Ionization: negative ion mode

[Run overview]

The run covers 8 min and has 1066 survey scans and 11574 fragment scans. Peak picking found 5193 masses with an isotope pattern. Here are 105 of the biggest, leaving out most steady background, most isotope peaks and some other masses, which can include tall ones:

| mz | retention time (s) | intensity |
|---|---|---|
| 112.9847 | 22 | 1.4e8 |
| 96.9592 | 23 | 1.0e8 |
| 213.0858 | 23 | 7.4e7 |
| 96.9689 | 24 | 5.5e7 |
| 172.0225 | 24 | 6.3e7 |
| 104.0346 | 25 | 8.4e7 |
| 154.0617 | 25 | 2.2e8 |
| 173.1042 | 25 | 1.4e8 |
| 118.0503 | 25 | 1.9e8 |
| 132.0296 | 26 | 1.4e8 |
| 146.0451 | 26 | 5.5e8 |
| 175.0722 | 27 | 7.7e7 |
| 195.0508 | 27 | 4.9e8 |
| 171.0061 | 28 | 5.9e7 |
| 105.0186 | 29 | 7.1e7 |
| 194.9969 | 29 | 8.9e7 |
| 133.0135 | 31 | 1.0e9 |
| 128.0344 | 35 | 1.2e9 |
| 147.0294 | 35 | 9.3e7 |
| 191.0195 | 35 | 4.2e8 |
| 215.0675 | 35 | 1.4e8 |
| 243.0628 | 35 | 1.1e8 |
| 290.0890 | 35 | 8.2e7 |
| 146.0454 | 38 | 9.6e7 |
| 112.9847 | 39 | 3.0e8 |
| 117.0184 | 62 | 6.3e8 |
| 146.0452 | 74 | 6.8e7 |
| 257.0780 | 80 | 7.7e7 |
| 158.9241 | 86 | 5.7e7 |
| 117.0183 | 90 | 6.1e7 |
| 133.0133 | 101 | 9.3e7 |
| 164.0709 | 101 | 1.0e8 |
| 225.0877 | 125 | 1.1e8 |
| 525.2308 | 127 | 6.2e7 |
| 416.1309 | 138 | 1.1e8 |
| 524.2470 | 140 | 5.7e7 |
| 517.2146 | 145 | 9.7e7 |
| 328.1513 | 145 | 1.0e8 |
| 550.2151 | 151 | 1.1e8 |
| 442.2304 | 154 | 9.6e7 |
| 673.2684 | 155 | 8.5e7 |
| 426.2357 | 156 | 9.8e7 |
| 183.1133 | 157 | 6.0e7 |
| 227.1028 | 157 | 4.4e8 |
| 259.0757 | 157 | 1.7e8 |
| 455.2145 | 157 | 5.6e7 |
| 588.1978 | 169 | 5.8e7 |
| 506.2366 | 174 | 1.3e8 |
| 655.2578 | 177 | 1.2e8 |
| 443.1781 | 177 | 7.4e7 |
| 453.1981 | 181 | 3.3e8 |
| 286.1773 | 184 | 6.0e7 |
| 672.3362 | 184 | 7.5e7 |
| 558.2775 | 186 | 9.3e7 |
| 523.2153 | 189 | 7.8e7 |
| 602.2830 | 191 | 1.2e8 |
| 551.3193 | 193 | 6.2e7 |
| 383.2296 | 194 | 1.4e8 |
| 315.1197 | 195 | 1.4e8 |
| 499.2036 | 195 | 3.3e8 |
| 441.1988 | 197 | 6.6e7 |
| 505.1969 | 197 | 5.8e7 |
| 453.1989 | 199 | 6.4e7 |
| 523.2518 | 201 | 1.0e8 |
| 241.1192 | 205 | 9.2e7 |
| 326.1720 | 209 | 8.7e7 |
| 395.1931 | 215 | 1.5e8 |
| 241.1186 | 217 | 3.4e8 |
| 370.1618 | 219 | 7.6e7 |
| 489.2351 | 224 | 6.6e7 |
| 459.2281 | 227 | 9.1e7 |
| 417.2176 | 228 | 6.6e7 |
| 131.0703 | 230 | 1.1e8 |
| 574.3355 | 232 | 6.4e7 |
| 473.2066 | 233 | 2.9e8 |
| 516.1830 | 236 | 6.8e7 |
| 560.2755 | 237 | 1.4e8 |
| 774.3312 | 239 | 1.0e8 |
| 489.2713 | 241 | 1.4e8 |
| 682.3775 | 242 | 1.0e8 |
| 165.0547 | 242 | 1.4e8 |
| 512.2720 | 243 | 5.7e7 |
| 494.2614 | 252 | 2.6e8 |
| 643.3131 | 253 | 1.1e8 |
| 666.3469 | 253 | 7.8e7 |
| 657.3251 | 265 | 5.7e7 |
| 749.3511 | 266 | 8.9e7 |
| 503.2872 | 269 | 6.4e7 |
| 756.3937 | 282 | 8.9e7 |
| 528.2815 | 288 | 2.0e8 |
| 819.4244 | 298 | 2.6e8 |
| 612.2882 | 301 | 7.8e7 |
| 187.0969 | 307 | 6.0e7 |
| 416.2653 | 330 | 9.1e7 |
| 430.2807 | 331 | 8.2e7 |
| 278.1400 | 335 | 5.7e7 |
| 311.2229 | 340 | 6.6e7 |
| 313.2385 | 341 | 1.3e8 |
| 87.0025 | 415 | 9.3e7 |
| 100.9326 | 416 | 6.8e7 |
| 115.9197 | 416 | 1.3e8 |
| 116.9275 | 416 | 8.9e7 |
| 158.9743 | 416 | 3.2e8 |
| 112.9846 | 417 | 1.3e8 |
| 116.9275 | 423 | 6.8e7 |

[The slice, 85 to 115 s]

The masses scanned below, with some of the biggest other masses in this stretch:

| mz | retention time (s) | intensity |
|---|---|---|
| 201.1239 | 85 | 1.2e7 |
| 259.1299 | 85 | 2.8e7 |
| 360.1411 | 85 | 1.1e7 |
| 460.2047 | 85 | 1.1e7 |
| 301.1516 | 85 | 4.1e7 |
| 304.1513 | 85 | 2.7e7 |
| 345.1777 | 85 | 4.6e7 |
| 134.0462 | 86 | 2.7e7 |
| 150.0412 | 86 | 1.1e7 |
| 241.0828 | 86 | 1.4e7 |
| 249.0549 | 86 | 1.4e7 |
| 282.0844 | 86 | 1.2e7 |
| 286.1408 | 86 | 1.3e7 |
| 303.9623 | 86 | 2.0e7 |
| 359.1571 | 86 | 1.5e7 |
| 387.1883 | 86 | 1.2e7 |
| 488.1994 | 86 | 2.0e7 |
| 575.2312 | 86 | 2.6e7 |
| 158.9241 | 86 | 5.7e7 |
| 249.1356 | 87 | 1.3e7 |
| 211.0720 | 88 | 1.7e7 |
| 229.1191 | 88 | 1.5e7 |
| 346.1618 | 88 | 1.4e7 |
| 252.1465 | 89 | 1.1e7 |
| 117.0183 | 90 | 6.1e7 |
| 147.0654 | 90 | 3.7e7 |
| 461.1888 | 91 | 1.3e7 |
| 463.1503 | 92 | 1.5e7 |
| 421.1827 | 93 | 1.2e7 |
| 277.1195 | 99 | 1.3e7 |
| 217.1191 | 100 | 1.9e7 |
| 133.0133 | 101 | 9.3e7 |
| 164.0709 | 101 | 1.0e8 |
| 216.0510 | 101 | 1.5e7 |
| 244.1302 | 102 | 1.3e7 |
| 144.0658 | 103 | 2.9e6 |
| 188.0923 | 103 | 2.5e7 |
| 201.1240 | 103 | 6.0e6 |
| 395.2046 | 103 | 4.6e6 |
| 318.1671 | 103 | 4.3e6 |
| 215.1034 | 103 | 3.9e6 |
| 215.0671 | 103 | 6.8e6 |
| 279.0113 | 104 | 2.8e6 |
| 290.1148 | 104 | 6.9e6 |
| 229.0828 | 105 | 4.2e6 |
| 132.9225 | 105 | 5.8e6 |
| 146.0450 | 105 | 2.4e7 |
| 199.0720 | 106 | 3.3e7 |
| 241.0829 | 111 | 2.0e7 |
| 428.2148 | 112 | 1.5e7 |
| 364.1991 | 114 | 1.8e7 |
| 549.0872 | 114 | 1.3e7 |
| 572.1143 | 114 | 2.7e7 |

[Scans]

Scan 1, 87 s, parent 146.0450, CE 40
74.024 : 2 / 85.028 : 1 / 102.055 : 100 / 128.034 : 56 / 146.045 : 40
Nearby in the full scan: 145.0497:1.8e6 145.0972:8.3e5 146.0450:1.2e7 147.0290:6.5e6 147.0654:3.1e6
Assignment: [M-H]- of C5H9NO4: glutamic acid, NC(CCC(=O)O)C(=O)O.
Ranked candidates for C5H9NO4 [M-H]-: glutamic acid, NC(CCC(=O)O)C(=O)O: 0.96; none of these: 0.04
Peak assignments: 102.055: C4H8NO2- (CO2 lost); 128.034: C5H6NO3- (H2O lost); 146.045: C5H8NO4- (precursor)

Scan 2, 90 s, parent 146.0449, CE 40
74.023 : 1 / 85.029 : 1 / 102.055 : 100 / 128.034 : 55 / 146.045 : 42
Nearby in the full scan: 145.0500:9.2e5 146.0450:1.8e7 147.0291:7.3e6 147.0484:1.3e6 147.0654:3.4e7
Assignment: [M-H]- of C5H9NO4: glutamic acid, NC(CCC(=O)O)C(=O)O.
Ranked candidates for C5H9NO4 [M-H]-: glutamic acid, NC(CCC(=O)O)C(=O)O: 0.96; none of these: 0.04
Peak assignments: 102.055: C4H8NO2- (CO2 lost); 128.034: C5H6NO3- (H2O lost); 146.045: C5H8NO4- (precursor)

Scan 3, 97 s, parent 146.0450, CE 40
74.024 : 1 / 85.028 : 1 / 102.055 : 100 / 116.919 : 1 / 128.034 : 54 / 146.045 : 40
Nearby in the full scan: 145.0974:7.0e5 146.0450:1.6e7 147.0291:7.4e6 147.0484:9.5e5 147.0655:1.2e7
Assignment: Ion formula C5H8NO4-; adduct and structure open. Class: Carboxylic acids and derivatives.
Peak assignments: 102.055: C4H8NO2- (CO2 lost); 128.034: C5H6NO3- (H2O lost); 146.045: C5H8NO4- (precursor)

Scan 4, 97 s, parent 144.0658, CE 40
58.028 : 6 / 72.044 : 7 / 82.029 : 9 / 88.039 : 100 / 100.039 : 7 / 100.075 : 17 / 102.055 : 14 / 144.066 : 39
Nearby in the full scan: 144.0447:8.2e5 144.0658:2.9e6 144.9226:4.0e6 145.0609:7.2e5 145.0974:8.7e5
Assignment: Tentative composition C6H10NO3-.
Peak assignments: 58.028: C2H4NO- (C4H6O2 lost); 72.044: C3H6NO- (C3H4O2 lost); 82.029: C4H4NO- (C2H6O2 lost); 88.039: C3H6NO2- (C3H4O lost); 100.039: C4H6NO2- (C2H4O lost); 100.075: C5H10NO- (CO2 lost); 102.055: C4H8NO2- (C2H2O lost); 144.066: C6H10NO3- (precursor)

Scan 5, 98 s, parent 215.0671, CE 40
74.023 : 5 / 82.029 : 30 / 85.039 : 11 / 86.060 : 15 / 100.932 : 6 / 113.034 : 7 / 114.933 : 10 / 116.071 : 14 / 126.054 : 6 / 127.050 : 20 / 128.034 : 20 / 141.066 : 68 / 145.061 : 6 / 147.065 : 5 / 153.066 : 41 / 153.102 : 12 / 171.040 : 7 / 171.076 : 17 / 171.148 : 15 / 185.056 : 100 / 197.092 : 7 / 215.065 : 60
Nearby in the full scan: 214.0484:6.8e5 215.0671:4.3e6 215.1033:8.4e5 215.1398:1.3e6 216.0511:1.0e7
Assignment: Ion formula C8H11N2O5-; adduct and structure open. Class: Carboxylic acids and derivatives.
Peak assignments: 74.023: C2H4NO2-; 82.029: C4H4NO-; 85.039: C3H5N2O-; 86.060: C4H8NO-; 113.034: C4H5N2O2-; 116.071: C5H10NO2- (C3HNO3 lost); 126.054: C6H8NO2- (C2H3NO3 lost); 127.050: C5H7N2O2- (C3H4O3 lost); 128.034: C5H6NO3- (C3H5NO2 lost); 141.066: C6H9N2O2- (C2H2O3 lost); 145.061: C5H9N2O3- (C3H2O2 lost); 147.065: C6H11O4- (C2N2O lost); 153.066: C7H9N2O2- (CH2O3 lost); 171.040: C6H7N2O4- (C2H4O lost); 171.076: C7H11N2O3- (CO2 lost); 185.056: C7H9N2O4- (CH2O lost); 215.065: C8H11N2O5- (precursor)

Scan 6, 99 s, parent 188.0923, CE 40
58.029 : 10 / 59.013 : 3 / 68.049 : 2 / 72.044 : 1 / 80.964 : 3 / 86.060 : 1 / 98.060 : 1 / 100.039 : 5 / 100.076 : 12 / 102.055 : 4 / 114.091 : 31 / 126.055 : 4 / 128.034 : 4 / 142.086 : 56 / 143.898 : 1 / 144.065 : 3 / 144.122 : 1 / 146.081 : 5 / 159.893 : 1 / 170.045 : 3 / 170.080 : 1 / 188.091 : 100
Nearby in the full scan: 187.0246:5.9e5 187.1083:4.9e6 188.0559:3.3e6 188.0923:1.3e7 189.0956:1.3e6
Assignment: Ion formula C8H14NO4-; adduct and structure open.
Peak assignments: 58.029: C2H4NO-; 59.013: C2H3O2-; 68.049: C4H6N-; 100.039: C4H6NO2- (C4H8O2 lost); 100.076: C5H10NO- (C3H4O3 lost); 102.055: C4H8NO2- (C4H6O2 lost); 114.091: C6H12NO- (C2H2O3 lost); 126.055: C6H8NO2- (C2H6O2 lost); 128.034: C5H6NO3- (C3H8O lost); 142.086: C7H12NO2- (CH2O2 lost); 144.065: C6H10NO3- (C2H4O lost); 146.081: C6H12NO3- (C2H2O lost); 188.091: C8H14NO4- (precursor)

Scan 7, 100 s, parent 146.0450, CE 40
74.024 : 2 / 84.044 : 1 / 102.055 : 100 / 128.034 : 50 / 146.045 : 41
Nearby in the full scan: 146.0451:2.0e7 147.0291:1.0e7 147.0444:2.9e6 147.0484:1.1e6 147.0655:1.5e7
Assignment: [M-H]- of C5H9NO4: glutamic acid, NC(CCC(=O)O)C(=O)O. Class: Carboxylic acids and derivatives.
Ranked candidates for C5H9NO4 [M-H]-: glutamic acid, NC(CCC(=O)O)C(=O)O: 0.96; none of these: 0.04
Peak assignments: 102.055: C4H8NO2- (CO2 lost); 128.034: C5H6NO3- (H2O lost); 146.045: C5H8NO4- (precursor)

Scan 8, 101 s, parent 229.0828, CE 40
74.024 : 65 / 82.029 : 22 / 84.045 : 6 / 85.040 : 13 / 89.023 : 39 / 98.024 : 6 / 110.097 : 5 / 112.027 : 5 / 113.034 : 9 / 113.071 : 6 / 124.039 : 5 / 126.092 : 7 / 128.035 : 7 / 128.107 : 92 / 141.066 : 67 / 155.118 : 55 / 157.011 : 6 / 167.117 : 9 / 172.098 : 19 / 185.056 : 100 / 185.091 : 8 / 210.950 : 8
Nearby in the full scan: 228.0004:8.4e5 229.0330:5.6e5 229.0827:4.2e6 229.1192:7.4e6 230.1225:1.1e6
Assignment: Tentatively CC(O)C(NC(=O)C1CCC(=O)N1)C(=O)O or a related isomer (C9H14N2O5, [M-H]-). Class: Carboxylic acids and derivatives. The spectrum may be mixed.
Ranked candidates for C9H14N2O5 [M-H]-: CC(O)C(NC(=O)C1CCC(=O)N1)C(=O)O: 0.39; none of these: 0.61
Peak assignments: 74.024: C2H4NO2-; 82.029: C4H4NO-; 84.045: C4H6NO-; 85.040: C3H5N2O-; 89.023: C3H5O3-; 98.024: C4H4NO2-; 110.097: C7H12N-; 113.034: C4H5N2O2-; 113.071: C5H9N2O-; 124.039: C6H6NO2-; 126.092: C7H12NO-; 128.035: C5H6NO3-; 141.066: C6H9N2O2- (C3H4O3 lost); 185.056: C7H9N2O4- (C2H4O lost); 185.091: C8H13N2O3- (CO2 lost)

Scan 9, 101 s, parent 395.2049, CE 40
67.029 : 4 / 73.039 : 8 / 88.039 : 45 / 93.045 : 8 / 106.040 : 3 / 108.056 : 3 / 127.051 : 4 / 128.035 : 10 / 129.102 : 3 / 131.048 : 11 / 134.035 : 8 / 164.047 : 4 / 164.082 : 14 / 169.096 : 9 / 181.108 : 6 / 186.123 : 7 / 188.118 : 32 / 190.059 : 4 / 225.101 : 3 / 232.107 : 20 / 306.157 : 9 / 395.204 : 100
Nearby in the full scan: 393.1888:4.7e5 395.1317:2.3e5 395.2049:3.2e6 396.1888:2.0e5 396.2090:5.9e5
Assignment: Ion C17H27N6O5-, likely [M-H]- of C17H28N6O5; structure open. Class: Polypeptides.
Ranked candidates for C17H28N6O5 [M-H]-: CC(C)CC(NC(=O)CN)C(=O)NC(Cc1cnc[nH]1)C(=O)NC(C)C(=O)O (in silico): 0.05; CCC(C)C(NC(=O)CN)C(=O)NC(Cc1cnc[nH]1)C(=O)NC(C)C(=O)O (in silico): 0.05; none of these: 0.90
Peak assignments: 67.029: C3H3N2-; 73.039: C2H5N2O-; 88.039: C3H6NO2-; 93.045: C5H5N2-; 106.040: C5H4N3-; 108.056: C5H6N3-; 127.051: C5H7N2O2-; 128.035: C5H6NO3-; 129.102: C6H13N2O-; 134.035: C6H4N3O-; 164.082: C8H10N3O-; 169.096: C8H13N2O2-; 181.108: C8H13N4O-; 186.123: C8H16N3O2-; 188.118: C11H14N3-; 225.101: C14H13N2O-; 232.107: C12H14N3O2-; 395.204: C17H27N6O5- (precursor)

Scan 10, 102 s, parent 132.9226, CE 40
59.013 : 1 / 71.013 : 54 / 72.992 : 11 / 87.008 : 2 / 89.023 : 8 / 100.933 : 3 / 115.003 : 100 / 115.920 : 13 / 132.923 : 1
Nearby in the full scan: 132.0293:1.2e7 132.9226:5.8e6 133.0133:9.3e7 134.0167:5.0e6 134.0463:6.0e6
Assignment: Unassigned. The spectrum may be mixed.

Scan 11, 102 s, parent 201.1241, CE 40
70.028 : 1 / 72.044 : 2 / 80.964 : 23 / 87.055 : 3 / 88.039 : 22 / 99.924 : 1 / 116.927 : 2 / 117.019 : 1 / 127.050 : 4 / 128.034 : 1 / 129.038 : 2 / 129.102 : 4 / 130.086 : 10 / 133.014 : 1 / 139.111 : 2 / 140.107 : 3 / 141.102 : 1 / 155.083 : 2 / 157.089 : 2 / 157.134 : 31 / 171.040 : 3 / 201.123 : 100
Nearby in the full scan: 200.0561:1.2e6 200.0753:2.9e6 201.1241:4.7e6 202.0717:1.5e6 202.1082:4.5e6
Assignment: Ion C9H17N2O3-, likely [M-H]- of C9H18N2O3; structure open. Class: Carboxylic acids and derivatives.
Ranked candidates for C9H18N2O3 [M-H]-: Ala-Ile, CCC(C)C(NC(=O)C(C)N)C(=O)O: 0.08; Ala-Leu, CC(C)CC(NC(=O)C(C)N)C(=O)O: 0.06; none of these: 0.86
Peak assignments: 72.044: C3H6NO-; 87.055: C3H7N2O-; 88.039: C3H6NO2-; 127.050: C5H7N2O2- (C4H10O lost); 129.102: C6H13N2O- (C3H4O2 lost); 130.086: C6H12NO2- (C3H5NO lost); 140.107: C8H14NO- (CH3NO2 lost); 155.083: C7H11N2O2- (C2H6O lost); 157.134: C8H17N2O- (CO2 lost); 201.123: C9H17N2O3- (precursor)

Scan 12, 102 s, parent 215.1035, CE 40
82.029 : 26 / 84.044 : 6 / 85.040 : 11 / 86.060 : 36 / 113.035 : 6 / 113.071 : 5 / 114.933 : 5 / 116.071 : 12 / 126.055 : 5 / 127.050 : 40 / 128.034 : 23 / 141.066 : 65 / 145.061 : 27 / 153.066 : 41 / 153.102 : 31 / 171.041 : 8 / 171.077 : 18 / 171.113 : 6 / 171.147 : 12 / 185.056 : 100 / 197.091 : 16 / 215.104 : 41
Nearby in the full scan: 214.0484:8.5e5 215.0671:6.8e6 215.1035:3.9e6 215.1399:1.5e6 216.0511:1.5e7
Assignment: Ion formula C9H15N2O4-; adduct and structure open. Class: Carboxylic acids and derivatives.
Peak assignments: 82.029: C4H4NO-; 84.044: C4H6NO-; 85.040: C3H5N2O-; 86.060: C4H8NO-; 113.035: C4H5N2O2-; 113.071: C5H9N2O-; 116.071: C5H10NO2- (C4H5NO2 lost); 126.055: C6H8NO2- (C3H7NO2 lost); 127.050: C5H7N2O2- (C4H8O2 lost); 128.034: C5H6NO3- (C4H9NO lost); 141.066: C6H9N2O2- (C3H6O2 lost); 145.061: C5H9N2O3- (C4H6O lost); 153.066: C7H9N2O2- (C2H6O2 lost); 153.102: C8H13N2O- (CH2O3 lost); 171.041: C6H7N2O4- (C3H8 lost); 171.077: C7H11N2O3- (C2H4O lost); 171.113: C8H15N2O2- (CO2 lost); 185.056: C7H9N2O4- (C2H6 lost); 197.091: C9H13N2O3- (H2O lost); 215.104: C9H15N2O4- (precursor)

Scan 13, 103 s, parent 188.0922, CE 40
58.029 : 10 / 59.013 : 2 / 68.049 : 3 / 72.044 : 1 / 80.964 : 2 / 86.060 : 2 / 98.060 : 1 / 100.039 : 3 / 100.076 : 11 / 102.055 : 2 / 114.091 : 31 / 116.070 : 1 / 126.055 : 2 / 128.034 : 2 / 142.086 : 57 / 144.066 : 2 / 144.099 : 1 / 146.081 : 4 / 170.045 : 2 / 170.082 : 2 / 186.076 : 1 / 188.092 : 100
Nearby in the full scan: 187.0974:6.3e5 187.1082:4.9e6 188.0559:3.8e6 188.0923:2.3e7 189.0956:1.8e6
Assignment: Ion formula C8H14NO4-; adduct and structure open.
Peak assignments: 58.029: C2H4NO-; 68.049: C4H6N-; 100.039: C4H6NO2- (C4H8O2 lost); 100.076: C5H10NO- (C3H4O3 lost); 114.091: C6H12NO- (C2H2O3 lost); 128.034: C5H6NO3- (C3H8O lost); 142.086: C7H12NO2- (CH2O2 lost); 146.081: C6H12NO3- (C2H2O lost); 188.092: C8H14NO4- (precursor)

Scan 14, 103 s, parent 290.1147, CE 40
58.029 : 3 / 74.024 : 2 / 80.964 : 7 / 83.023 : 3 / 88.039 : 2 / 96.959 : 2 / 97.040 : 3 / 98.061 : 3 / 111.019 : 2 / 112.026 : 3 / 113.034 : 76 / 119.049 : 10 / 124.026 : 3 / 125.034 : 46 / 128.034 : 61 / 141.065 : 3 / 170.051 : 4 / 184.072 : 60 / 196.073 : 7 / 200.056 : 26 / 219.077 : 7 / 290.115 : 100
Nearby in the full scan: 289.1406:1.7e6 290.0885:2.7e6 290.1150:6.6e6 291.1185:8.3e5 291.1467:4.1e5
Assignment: Ranked ion formulas (unconfirmed): C14H16N3O4-, score 0.73. The first would be C14H17N3O4 as [M-H]-. If C14H16N3O4-: assigned product ions: 219.077 C11H11N2O3-, 184.072 C7H10N3O3-, 141.065 C6H9N2O2-, 128.034 C5H6NO3-, 125.034 C5H5N2O2-, 119.049 C8H7O-, 113.034 C4H5N2O2-, 97.040 C4H5N2O-, 83.023 C3H3N2O-, 58.029 C2H4NO-.

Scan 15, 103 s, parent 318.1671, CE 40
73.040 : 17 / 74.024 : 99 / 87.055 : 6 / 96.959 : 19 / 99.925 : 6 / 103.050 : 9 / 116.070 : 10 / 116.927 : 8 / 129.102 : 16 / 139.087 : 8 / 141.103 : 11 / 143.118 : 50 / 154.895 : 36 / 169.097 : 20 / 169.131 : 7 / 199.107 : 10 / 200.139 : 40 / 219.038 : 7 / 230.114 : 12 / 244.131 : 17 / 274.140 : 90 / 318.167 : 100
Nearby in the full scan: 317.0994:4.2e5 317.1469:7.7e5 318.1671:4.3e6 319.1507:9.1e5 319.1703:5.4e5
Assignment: Ion formula C13H24N3O6-; adduct and structure open.
Peak assignments: 73.040: C2H5N2O-; 74.024: C2H4NO2-; 87.055: C3H7N2O-; 103.050: C3H7N2O2-; 116.070: C5H10NO2-; 129.102: C6H13N2O-; 139.087: C7H11N2O-; 141.103: C7H13N2O-; 143.118: C7H15N2O-; 169.097: C8H13N2O2-; 199.107: C9H15N2O3-; 200.139: C9H18N3O2-; 230.114: C9H16N3O4- (C4H8O2 lost); 318.167: C13H24N3O6- (precursor)

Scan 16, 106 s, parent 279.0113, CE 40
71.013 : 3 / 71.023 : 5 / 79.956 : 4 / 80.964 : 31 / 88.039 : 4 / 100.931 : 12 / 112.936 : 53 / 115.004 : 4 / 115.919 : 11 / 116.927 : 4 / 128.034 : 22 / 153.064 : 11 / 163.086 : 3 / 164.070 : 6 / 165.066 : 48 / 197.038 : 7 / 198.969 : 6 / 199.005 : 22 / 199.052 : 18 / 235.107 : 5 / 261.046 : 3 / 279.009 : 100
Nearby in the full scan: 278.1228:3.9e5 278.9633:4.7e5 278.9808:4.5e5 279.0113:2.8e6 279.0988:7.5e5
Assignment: Precursor loses SO3 to 199.052. Ranked ion formulas (unconfirmed): C8H11N2O5S2-, score 0.82. The first would be C8H12N2O5S2 as [M-H]-. If C8H11N2O5S2-: fragments: 199.052 C8H11N2O2S-, 199.005 C8H7O4S-, 197.038 C8H9N2O2S-, 165.066 C8H9N2O2-, 153.064 C7H9N2O2-, 128.034 C5H6NO3-, 115.004 C4H3O4-, 112.936 HO3S2-, 88.039 C3H6NO2-, 80.964 HO3S-, 71.023 C2H3N2O-, 71.013 C3H3O2-.

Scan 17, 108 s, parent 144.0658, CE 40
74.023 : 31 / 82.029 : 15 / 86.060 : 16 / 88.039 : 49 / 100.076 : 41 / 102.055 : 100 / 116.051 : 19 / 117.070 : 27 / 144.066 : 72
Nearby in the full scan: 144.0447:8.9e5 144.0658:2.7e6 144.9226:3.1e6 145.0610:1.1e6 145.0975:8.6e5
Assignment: Ion C6H10NO3-, likely [M-H]- of C6H11NO3; structure open. Class: Carboxylic acids and derivatives.
Ranked candidates for C6H11NO3 [M-H]-: N-Propionylalanine, CCC(=O)NC(C)C(=O)O: 0.43; 4-acetamidobutanoate, CC(=O)NCCCC(=O)O: 0.03; none of these: 0.54
Peak assignments: 74.023: C2H4NO2- (C4H6O lost); 82.029: C4H4NO- (C2H6O2 lost); 86.060: C4H8NO- (C2H2O2 lost); 88.039: C3H6NO2- (C3H4O lost); 100.076: C5H10NO- (CO2 lost); 102.055: C4H8NO2- (C2H2O lost); 144.066: C6H10NO3- (precursor)

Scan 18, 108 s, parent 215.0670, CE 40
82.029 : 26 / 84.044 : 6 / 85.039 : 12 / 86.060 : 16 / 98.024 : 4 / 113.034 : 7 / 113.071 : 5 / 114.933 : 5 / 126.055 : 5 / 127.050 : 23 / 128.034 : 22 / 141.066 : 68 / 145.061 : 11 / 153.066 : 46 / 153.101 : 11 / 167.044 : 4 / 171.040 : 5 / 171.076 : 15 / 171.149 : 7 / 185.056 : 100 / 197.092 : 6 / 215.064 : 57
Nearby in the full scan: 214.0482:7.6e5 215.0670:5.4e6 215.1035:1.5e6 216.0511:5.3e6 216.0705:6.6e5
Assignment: Likely O=C1CCC(C(=O)NC(CO)C(=O)O)N1 or a close isomer (C8H12N2O5, [M-H]-).
Peak assignments: 82.029: C4H4NO-; 84.044: C4H6NO-; 85.039: C3H5N2O-; 86.060: C4H8NO-; 98.024: C4H4NO2-; 113.034: C4H5N2O2-; 113.071: C5H9N2O-; 126.055: C6H8NO2- (C2H3NO3 lost); 127.050: C5H7N2O2- (C3H4O3 lost); 128.034: C5H6NO3- (C3H5NO2 lost); 141.066: C6H9N2O2- (C2H2O3 lost); 145.061: C5H9N2O3- (C3H2O2 lost); 153.066: C7H9N2O2- (CH2O3 lost); 167.044: C7H7N2O3- (CH4O2 lost); 171.040: C6H7N2O4- (C2H4O lost); 171.076: C7H11N2O3- (CO2 lost); 185.056: C7H9N2O4- (CH2O lost); 215.064: C8H11N2O5- (precursor)

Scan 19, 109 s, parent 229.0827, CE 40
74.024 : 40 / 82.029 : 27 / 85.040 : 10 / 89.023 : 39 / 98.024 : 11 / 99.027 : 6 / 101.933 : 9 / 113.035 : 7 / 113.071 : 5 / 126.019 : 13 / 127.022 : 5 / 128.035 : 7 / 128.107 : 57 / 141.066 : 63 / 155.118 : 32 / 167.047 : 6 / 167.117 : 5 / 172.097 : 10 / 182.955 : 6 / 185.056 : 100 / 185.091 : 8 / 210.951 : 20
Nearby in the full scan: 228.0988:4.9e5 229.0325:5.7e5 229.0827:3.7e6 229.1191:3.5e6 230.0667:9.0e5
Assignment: Tentatively CC(O)C(NC(=O)C1CCC(=O)N1)C(=O)O or a related isomer (C9H14N2O5, [M-H]-). Class: Carboxylic acids and derivatives. The spectrum may be mixed.
Ranked candidates for C9H14N2O5 [M-H]-: CC(O)C(NC(=O)C1CCC(=O)N1)C(=O)O: 0.39; none of these: 0.61
Peak assignments: 74.024: C2H4NO2-; 82.029: C4H4NO-; 85.040: C3H5N2O-; 89.023: C3H5O3-; 98.024: C4H4NO2-; 113.035: C4H5N2O2-; 113.071: C5H9N2O-; 126.019: C5H4NO3-; 128.035: C5H6NO3-; 141.066: C6H9N2O2- (C3H4O3 lost); 185.056: C7H9N2O4- (C2H4O lost); 185.091: C8H13N2O3- (CO2 lost)

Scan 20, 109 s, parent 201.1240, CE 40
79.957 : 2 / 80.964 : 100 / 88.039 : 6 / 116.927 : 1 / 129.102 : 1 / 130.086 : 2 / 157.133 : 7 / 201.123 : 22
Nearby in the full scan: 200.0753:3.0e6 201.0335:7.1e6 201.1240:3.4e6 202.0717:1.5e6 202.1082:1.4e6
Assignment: Tentative composition C9H17N2O3-. The call may need more than this one scan. Some main peaks are unassigned, so the spectrum may be mixed. The spectrum may be mixed.

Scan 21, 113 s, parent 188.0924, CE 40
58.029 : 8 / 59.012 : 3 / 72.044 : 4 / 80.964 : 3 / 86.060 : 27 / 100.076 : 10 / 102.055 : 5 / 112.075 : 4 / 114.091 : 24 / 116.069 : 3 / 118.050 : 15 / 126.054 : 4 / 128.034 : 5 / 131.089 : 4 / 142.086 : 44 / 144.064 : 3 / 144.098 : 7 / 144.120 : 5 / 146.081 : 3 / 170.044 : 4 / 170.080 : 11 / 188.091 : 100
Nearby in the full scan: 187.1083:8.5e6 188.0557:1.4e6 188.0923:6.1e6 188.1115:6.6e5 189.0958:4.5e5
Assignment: Ion formula C8H14NO4-; adduct and structure open.
Peak assignments: 58.029: C2H4NO-; 59.012: C2H3O2-; 72.044: C3H6NO-; 86.060: C4H8NO-; 100.076: C5H10NO- (C3H4O3 lost); 102.055: C4H8NO2- (C4H6O2 lost); 112.075: C6H10NO- (C2H4O3 lost); 114.091: C6H12NO- (C2H2O3 lost); 118.050: C4H8NO3- (C4H6O lost); 126.054: C6H8NO2- (C2H6O2 lost); 128.034: C5H6NO3- (C3H8O lost); 142.086: C7H12NO2- (CH2O2 lost); 144.064: C6H10NO3- (C2H4O lost); 146.081: C6H12NO3- (C2H2O lost); 170.080: C8H12NO3- (H2O lost); 188.091: C8H14NO4- (precursor)

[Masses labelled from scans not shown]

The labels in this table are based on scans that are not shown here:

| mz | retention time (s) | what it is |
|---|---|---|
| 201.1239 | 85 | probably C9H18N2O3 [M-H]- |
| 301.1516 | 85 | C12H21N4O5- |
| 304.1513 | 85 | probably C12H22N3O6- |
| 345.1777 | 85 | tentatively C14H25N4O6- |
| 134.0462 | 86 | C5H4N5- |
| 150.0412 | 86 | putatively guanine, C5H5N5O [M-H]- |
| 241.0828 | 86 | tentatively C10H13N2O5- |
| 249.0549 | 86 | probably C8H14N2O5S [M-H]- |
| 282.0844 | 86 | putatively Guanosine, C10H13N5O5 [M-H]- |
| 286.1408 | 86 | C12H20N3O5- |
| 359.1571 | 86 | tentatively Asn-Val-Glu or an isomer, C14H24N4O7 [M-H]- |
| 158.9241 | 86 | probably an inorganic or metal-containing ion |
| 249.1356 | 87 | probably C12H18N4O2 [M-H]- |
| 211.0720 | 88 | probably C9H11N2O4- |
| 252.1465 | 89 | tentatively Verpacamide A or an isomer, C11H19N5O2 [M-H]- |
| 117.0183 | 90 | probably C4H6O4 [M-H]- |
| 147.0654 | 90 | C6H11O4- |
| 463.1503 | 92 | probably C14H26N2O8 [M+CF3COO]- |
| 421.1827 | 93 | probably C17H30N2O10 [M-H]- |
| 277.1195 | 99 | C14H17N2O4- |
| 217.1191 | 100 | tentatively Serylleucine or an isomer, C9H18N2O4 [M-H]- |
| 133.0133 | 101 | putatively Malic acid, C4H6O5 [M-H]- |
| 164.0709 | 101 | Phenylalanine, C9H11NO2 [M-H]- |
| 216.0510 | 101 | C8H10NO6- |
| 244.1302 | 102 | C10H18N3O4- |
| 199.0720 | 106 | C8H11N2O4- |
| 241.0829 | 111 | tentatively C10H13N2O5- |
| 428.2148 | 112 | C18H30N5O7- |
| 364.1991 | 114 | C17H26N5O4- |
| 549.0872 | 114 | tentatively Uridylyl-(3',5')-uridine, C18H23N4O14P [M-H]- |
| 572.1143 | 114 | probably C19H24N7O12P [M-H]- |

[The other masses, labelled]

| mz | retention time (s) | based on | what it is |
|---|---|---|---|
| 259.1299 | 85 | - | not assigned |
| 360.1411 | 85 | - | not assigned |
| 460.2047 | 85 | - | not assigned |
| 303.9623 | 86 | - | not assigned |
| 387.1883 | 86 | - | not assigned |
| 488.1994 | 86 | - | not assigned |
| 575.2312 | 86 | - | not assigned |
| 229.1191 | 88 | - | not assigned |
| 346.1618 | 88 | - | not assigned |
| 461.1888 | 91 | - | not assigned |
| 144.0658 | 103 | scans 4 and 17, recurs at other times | probably C6H11NO3 [M-H]- (perhaps background, or a peak's tail) |
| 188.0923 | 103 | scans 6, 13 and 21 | C8H14NO4- |
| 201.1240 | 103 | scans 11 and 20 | probably C9H18N2O3 [M-H]- |
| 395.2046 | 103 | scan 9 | probably C17H28N6O5 [M-H]- |
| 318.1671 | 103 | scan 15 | C13H24N3O6- |
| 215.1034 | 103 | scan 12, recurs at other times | C9H15N2O4- (perhaps background, or a peak's tail) |
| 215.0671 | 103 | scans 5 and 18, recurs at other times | likely O=C1CCC(C(=O)NC(CO)C(=O)O)N1 or an isomer, C8H12N2O5 [M-H]- (perhaps background, or a peak's tail) |
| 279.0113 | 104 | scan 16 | not assigned |
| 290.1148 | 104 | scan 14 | not assigned |
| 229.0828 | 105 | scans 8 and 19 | tentatively CC(O)C(NC(=O)C1CCC(=O)N1)C(=O)O or an isomer, C9H14N2O5 [M-H]- (the spectrum may be mixed) |
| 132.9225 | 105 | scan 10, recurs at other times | not assigned (perhaps background, or a peak's tail) |
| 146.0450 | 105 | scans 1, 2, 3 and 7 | glutamic acid, C5H9NO4 [M-H]- |